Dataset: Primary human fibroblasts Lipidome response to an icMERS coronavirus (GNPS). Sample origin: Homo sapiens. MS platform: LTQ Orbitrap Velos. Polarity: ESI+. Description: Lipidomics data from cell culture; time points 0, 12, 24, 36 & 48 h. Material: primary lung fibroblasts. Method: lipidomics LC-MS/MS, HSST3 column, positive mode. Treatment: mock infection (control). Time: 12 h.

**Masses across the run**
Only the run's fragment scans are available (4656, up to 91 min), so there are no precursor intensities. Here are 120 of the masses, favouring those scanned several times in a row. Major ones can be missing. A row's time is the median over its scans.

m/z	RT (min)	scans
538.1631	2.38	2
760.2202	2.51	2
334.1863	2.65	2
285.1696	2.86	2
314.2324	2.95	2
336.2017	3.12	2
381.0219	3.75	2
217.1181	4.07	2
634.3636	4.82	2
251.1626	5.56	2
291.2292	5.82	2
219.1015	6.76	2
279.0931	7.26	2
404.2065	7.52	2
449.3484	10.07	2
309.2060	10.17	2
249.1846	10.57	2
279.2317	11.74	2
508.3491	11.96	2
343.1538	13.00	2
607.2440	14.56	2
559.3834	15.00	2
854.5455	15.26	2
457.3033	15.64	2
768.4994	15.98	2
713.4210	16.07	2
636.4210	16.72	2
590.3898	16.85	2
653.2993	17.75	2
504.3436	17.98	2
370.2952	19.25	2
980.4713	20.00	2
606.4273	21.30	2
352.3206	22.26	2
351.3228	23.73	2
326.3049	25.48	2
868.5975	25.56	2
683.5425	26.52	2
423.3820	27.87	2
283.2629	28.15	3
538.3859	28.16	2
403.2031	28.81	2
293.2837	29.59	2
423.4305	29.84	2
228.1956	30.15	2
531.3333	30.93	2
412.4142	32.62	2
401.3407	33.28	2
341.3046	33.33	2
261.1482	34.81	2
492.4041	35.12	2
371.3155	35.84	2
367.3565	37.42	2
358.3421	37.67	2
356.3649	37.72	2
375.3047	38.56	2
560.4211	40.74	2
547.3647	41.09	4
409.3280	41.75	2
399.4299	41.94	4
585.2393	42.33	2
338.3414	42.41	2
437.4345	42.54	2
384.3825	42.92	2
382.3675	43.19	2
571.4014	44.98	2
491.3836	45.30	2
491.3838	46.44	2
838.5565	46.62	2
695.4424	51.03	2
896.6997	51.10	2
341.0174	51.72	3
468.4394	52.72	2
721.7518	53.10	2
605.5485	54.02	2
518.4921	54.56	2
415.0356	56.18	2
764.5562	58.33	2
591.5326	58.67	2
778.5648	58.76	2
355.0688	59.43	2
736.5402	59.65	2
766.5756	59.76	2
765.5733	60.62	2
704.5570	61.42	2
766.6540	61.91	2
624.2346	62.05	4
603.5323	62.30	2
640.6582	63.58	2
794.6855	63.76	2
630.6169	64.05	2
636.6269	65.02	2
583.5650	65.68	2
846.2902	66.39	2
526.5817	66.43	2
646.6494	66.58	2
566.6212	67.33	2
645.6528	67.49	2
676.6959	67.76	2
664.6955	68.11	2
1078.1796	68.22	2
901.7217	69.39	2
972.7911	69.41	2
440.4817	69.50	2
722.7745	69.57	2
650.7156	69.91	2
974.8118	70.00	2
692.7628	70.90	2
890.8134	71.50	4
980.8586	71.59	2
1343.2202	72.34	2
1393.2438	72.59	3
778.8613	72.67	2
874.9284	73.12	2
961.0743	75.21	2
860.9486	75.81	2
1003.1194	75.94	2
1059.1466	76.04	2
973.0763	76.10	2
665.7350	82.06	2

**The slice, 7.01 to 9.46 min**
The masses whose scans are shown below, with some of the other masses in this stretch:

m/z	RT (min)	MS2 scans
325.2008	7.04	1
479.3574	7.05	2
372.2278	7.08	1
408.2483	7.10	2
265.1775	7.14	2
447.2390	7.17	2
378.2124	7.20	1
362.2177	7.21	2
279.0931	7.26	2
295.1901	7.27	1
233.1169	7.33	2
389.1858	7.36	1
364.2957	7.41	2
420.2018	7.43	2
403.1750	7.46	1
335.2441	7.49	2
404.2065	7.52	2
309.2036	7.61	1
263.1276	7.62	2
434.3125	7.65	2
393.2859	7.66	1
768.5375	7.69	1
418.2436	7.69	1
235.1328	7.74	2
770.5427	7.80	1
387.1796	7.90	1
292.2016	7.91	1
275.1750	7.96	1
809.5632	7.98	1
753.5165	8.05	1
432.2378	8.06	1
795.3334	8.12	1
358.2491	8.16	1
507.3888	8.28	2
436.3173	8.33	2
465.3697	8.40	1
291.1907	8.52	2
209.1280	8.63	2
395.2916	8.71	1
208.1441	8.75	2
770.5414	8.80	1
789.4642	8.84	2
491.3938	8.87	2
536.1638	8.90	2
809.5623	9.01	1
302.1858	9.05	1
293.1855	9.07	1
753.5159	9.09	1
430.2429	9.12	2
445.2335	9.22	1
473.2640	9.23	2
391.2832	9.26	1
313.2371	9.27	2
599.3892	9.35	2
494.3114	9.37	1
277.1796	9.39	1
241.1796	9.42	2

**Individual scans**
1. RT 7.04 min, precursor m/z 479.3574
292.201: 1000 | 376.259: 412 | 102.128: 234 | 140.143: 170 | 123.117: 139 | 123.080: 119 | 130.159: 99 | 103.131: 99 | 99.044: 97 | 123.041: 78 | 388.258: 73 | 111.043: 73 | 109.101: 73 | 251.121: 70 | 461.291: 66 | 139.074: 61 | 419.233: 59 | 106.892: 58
Low-mass fragments fit 140.143 C9H18N+, 130.159 C8H20N+, 123.117 C9H15+, 109.101 C8H13+, 102.128 C6H16N+.

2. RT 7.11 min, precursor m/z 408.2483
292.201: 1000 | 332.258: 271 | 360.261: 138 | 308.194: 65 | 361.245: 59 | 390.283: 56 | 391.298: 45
Candidate ion formulas, none certain: C21H34N3O5+ 0.31.

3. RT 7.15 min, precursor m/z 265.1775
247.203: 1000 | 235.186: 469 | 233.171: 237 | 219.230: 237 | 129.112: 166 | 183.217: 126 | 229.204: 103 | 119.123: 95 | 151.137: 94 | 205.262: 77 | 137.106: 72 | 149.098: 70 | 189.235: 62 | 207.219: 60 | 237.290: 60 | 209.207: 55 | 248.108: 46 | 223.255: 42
Composition C16H25O3+; not identified further. A better scan would help confirm this. Some main peaks are unassigned, so the spectrum may be mixed.

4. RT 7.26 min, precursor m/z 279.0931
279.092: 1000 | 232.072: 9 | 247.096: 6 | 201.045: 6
Ion formula probably C18H16OP+.

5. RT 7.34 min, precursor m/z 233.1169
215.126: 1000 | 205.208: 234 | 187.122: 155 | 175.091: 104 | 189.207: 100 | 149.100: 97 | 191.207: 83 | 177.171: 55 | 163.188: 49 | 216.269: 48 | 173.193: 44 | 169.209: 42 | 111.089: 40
Composition C14H17O3+; not identified further. A better scan would help confirm this. Some main peaks are unassigned, so the spectrum may be mixed.

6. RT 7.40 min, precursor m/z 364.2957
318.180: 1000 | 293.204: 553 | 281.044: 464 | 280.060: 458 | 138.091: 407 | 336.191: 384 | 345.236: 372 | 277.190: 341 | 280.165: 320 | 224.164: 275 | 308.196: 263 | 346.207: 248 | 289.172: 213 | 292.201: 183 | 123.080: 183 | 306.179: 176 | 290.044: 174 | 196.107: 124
Not annotated.

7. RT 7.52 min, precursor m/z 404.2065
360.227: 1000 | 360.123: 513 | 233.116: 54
Ion formula probably C22H30NO6+. A better scan would help confirm this. Some main peaks are unassigned, so the spectrum may be mixed.

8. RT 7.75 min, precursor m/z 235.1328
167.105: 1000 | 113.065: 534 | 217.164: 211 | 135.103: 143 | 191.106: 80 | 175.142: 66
Composition C14H19O3+; not identified further. A better scan would help confirm this. Some main peaks are unassigned, so the spectrum may be mixed.

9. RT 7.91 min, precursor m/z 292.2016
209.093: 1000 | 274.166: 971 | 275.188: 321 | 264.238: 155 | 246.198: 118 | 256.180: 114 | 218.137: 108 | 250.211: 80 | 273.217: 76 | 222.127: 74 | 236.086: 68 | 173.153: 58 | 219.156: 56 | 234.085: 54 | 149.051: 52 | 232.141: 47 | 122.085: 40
Mass differences fit 2 H2O to 256.180, CH2O2 to 246.198.

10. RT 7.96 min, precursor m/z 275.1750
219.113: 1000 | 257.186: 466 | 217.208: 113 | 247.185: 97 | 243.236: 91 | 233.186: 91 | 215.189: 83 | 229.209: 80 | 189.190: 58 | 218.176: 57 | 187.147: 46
Ion formula probably C16H23N2O2+. (p = 0.59).
Peak assignments: m/z 187.147 C14H19+; m/z 219.113 C12H15N2O2+

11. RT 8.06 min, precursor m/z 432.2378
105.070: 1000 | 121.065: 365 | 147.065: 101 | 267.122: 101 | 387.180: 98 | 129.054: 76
Ion formula probably C24H34NO6+. (p = 0.85).
Peak assignments: m/z 105.070 C8H9+; m/z 121.065 C8H9O+; m/z 129.054 C6H9O3+; m/z 147.065 C6H11O4+; m/z 267.122 C14H19O5+; m/z 387.180 C22H27O6+

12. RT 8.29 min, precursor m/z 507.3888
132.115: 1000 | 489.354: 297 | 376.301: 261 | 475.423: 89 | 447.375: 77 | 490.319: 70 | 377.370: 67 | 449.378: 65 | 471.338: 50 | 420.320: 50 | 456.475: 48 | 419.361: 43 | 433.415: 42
Ion formula probably C28H51N4O4+. A better scan would help confirm this.

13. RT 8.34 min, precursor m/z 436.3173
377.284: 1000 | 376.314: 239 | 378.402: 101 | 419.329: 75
Candidate ion formulas, none certain: C29H42NO2+ 0.17.

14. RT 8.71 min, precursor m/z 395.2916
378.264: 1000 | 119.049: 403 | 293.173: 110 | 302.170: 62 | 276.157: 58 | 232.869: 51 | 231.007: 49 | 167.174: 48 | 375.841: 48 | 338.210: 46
Mass differences fit NH3 to 378.264. Candidate ion formulas, none certain: C22H39N2O4+ 0.63. Under C22H39N2O4+: fragment formulas: 378.264 C22H36NO4+, 293.173 C17H25O4+, 119.049 C8H7O+.

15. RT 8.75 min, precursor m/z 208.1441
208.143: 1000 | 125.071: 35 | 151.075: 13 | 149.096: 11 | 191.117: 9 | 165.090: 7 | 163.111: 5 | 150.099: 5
Likely formula C11H17N3O ([M+H]+, ion C11H18N3O+). (p = 0.90).
Peak assignments: m/z 125.071 C6H9N2O+; m/z 149.096 C10H13O+; m/z 191.117 C11H15N2O+; m/z 208.143 C11H18N3O+ (precursor)

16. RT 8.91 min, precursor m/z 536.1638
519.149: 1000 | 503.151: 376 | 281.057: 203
Reads as siloxane background ion. A better scan would help confirm this. (p = 0.93)

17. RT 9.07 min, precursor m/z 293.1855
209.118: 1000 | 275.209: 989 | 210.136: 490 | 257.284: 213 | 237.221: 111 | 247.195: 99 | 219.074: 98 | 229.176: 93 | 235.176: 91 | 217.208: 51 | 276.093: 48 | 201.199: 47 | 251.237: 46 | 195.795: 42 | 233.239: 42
Likely formula C16H24N2O3 ([M+H]+, ion C16H25N2O3+). (p = 0.76)

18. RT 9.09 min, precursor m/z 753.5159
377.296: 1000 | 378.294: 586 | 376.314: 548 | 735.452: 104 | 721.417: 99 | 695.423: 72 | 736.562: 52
Candidate ion formulas, none certain: C41H74N2O8P+ 0.08.

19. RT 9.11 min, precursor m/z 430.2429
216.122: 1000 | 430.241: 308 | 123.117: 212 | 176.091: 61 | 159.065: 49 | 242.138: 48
Tentatively COC(=O)CCC(=O)OCCN1C(C)(C)CC(OC(=O)CCC(=O)OC)CC1(C)C (C21H35NO8, [M+H]+). (p = 0.69). Class: Carboxylic acids and derivatives.
Ranked candidates for C21H35NO8 [M+H]+: COC(=O)CCC(=O)OCCN1C(C)(C)CC(OC(=O)CCC(=O)OC)CC1(C)C, p=0.69; CC1(C)CC(OC(=O)CCCC(=O)O)CC(C)(C)N1CCOC(=O)CCCC(=O)O (in silico), p=0.03; other, p=0.28
Peak assignments: m/z 123.117 C9H15+; m/z 159.065 C7H11O4+; m/z 176.091 C7H14NO4+; m/z 216.122 C10H18NO4+; m/z 242.138 C12H20NO4+; m/z 430.241 C21H36NO8+ (precursor)

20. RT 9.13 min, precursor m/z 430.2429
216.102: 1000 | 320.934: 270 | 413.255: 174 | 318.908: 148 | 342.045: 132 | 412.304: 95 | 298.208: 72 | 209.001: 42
Tentatively COC(=O)CCC(=O)OCCN1C(C)(C)CC(OC(=O)CCC(=O)OC)CC1(C)C (C21H35NO8, [M+H]+). (p = 0.63). Class: Carboxylic acids and derivatives. A better scan would help confirm this.
Ranked candidates for C21H35NO8 [M+H]+: COC(=O)CCC(=O)OCCN1C(C)(C)CC(OC(=O)CCC(=O)OC)CC1(C)C, p=0.63; other, p=0.37
Peak assignments: m/z 216.102 C13H14NO2+

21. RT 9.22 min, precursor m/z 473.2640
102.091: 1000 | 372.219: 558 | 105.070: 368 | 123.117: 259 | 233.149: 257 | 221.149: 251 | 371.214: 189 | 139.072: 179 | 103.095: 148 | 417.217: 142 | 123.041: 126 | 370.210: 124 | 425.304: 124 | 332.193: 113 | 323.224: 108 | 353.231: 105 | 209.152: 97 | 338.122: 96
Low-mass fragments fit 123.117 C9H15+, 105.070 C8H9+.

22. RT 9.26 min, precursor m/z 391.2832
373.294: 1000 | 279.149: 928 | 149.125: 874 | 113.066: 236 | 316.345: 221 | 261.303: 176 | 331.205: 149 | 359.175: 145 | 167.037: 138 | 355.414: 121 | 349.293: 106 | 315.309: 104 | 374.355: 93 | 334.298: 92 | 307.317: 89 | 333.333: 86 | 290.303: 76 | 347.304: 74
Ion formula probably C24H39O4+.

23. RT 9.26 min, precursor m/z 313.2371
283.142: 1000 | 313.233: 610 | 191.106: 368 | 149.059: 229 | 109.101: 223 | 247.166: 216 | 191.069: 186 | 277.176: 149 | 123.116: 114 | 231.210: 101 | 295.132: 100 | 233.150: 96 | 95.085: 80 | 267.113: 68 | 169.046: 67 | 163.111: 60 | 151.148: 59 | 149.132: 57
Ion formula probably C18H33O4+. A better scan would help confirm this.

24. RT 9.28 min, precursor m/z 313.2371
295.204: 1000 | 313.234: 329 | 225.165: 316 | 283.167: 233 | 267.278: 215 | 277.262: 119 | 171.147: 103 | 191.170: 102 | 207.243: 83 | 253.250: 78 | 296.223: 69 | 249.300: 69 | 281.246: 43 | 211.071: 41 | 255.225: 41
Ion formula probably C18H33O4+. A better scan would help confirm this. Some main peaks are unassigned, so the spectrum may be mixed.

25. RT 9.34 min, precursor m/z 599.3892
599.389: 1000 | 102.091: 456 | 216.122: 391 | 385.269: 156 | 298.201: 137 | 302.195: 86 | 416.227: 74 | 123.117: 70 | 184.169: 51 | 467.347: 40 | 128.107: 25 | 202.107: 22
Low-mass fragments fit 123.117 C9H15+. Candidate ion formulas, none certain: C31H55N2O9+ 0.09.

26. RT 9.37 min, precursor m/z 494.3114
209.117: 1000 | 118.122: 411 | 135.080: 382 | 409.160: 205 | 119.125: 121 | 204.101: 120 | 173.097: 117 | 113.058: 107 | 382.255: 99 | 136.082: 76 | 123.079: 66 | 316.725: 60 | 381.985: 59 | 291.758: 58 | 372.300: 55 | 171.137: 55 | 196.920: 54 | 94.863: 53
Low-mass fragments fit 118.122 C6H16NO+. Candidate ion formulas, none certain: C27H44NO7+ 0.25.

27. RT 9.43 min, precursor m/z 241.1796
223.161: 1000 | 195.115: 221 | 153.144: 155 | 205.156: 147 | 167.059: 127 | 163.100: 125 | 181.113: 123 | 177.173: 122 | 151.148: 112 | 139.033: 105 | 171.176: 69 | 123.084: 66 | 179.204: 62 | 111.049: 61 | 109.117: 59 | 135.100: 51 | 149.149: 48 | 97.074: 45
Composition C14H25O3+; not identified further. A better scan would help confirm this. Some main peaks are unassigned, so the spectrum may be mixed.

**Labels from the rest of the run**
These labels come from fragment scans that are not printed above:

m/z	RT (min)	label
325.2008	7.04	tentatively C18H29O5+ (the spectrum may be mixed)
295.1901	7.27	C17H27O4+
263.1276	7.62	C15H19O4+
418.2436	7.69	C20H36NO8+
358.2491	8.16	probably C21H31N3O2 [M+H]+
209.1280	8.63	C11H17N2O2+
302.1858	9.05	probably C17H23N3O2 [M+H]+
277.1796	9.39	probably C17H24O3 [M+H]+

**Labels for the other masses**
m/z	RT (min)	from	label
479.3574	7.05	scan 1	unassigned
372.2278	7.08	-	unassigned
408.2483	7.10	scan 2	unassigned
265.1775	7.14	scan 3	probably C16H25O3+ (the spectrum may be mixed)
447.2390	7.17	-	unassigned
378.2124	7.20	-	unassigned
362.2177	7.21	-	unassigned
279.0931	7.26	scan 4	tentatively C18H16OP+
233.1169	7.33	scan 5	probably C14H17O3+ (the spectrum may be mixed)
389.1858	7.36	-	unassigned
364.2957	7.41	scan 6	unassigned
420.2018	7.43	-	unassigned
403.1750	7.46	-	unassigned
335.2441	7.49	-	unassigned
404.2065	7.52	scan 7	tentatively C22H30NO6+ (the spectrum may be mixed)
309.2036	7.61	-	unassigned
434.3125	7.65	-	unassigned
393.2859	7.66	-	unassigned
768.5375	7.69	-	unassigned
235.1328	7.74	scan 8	probably C14H19O3+ (the spectrum may be mixed)
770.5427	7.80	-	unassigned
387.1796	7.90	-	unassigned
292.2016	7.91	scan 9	unassigned
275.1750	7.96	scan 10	tentatively C16H23N2O2+
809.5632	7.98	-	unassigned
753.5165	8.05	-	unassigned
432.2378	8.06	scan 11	tentatively C24H34NO6+
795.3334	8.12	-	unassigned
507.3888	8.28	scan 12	tentatively C28H51N4O4+
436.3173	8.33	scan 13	unassigned
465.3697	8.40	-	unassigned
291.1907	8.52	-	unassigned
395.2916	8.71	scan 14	unassigned
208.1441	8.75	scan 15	probably C11H17N3O [M+H]+
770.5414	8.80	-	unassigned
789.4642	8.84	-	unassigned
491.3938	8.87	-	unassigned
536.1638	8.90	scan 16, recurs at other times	probably a siloxane background ion (perhaps background, or a peak's tail)
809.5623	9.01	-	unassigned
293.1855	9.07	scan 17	probably C16H24N2O3 [M+H]+
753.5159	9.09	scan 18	unassigned
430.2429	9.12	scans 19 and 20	tentatively COC(=O)CCC(=O)OCCN1C(C)(C)CC(OC(=O)CCC(=O)OC)CC1(C)C, C21H35NO8 [M+H]+, usually a lab contaminant
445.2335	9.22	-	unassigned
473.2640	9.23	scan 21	unassigned
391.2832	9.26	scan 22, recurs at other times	tentatively C24H39O4+ (perhaps background, or a peak's tail)
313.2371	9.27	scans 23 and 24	tentatively C18H33O4+
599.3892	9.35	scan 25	unassigned
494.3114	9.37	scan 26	unassigned
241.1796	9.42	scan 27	probably C14H25O3+ (the spectrum may be mixed)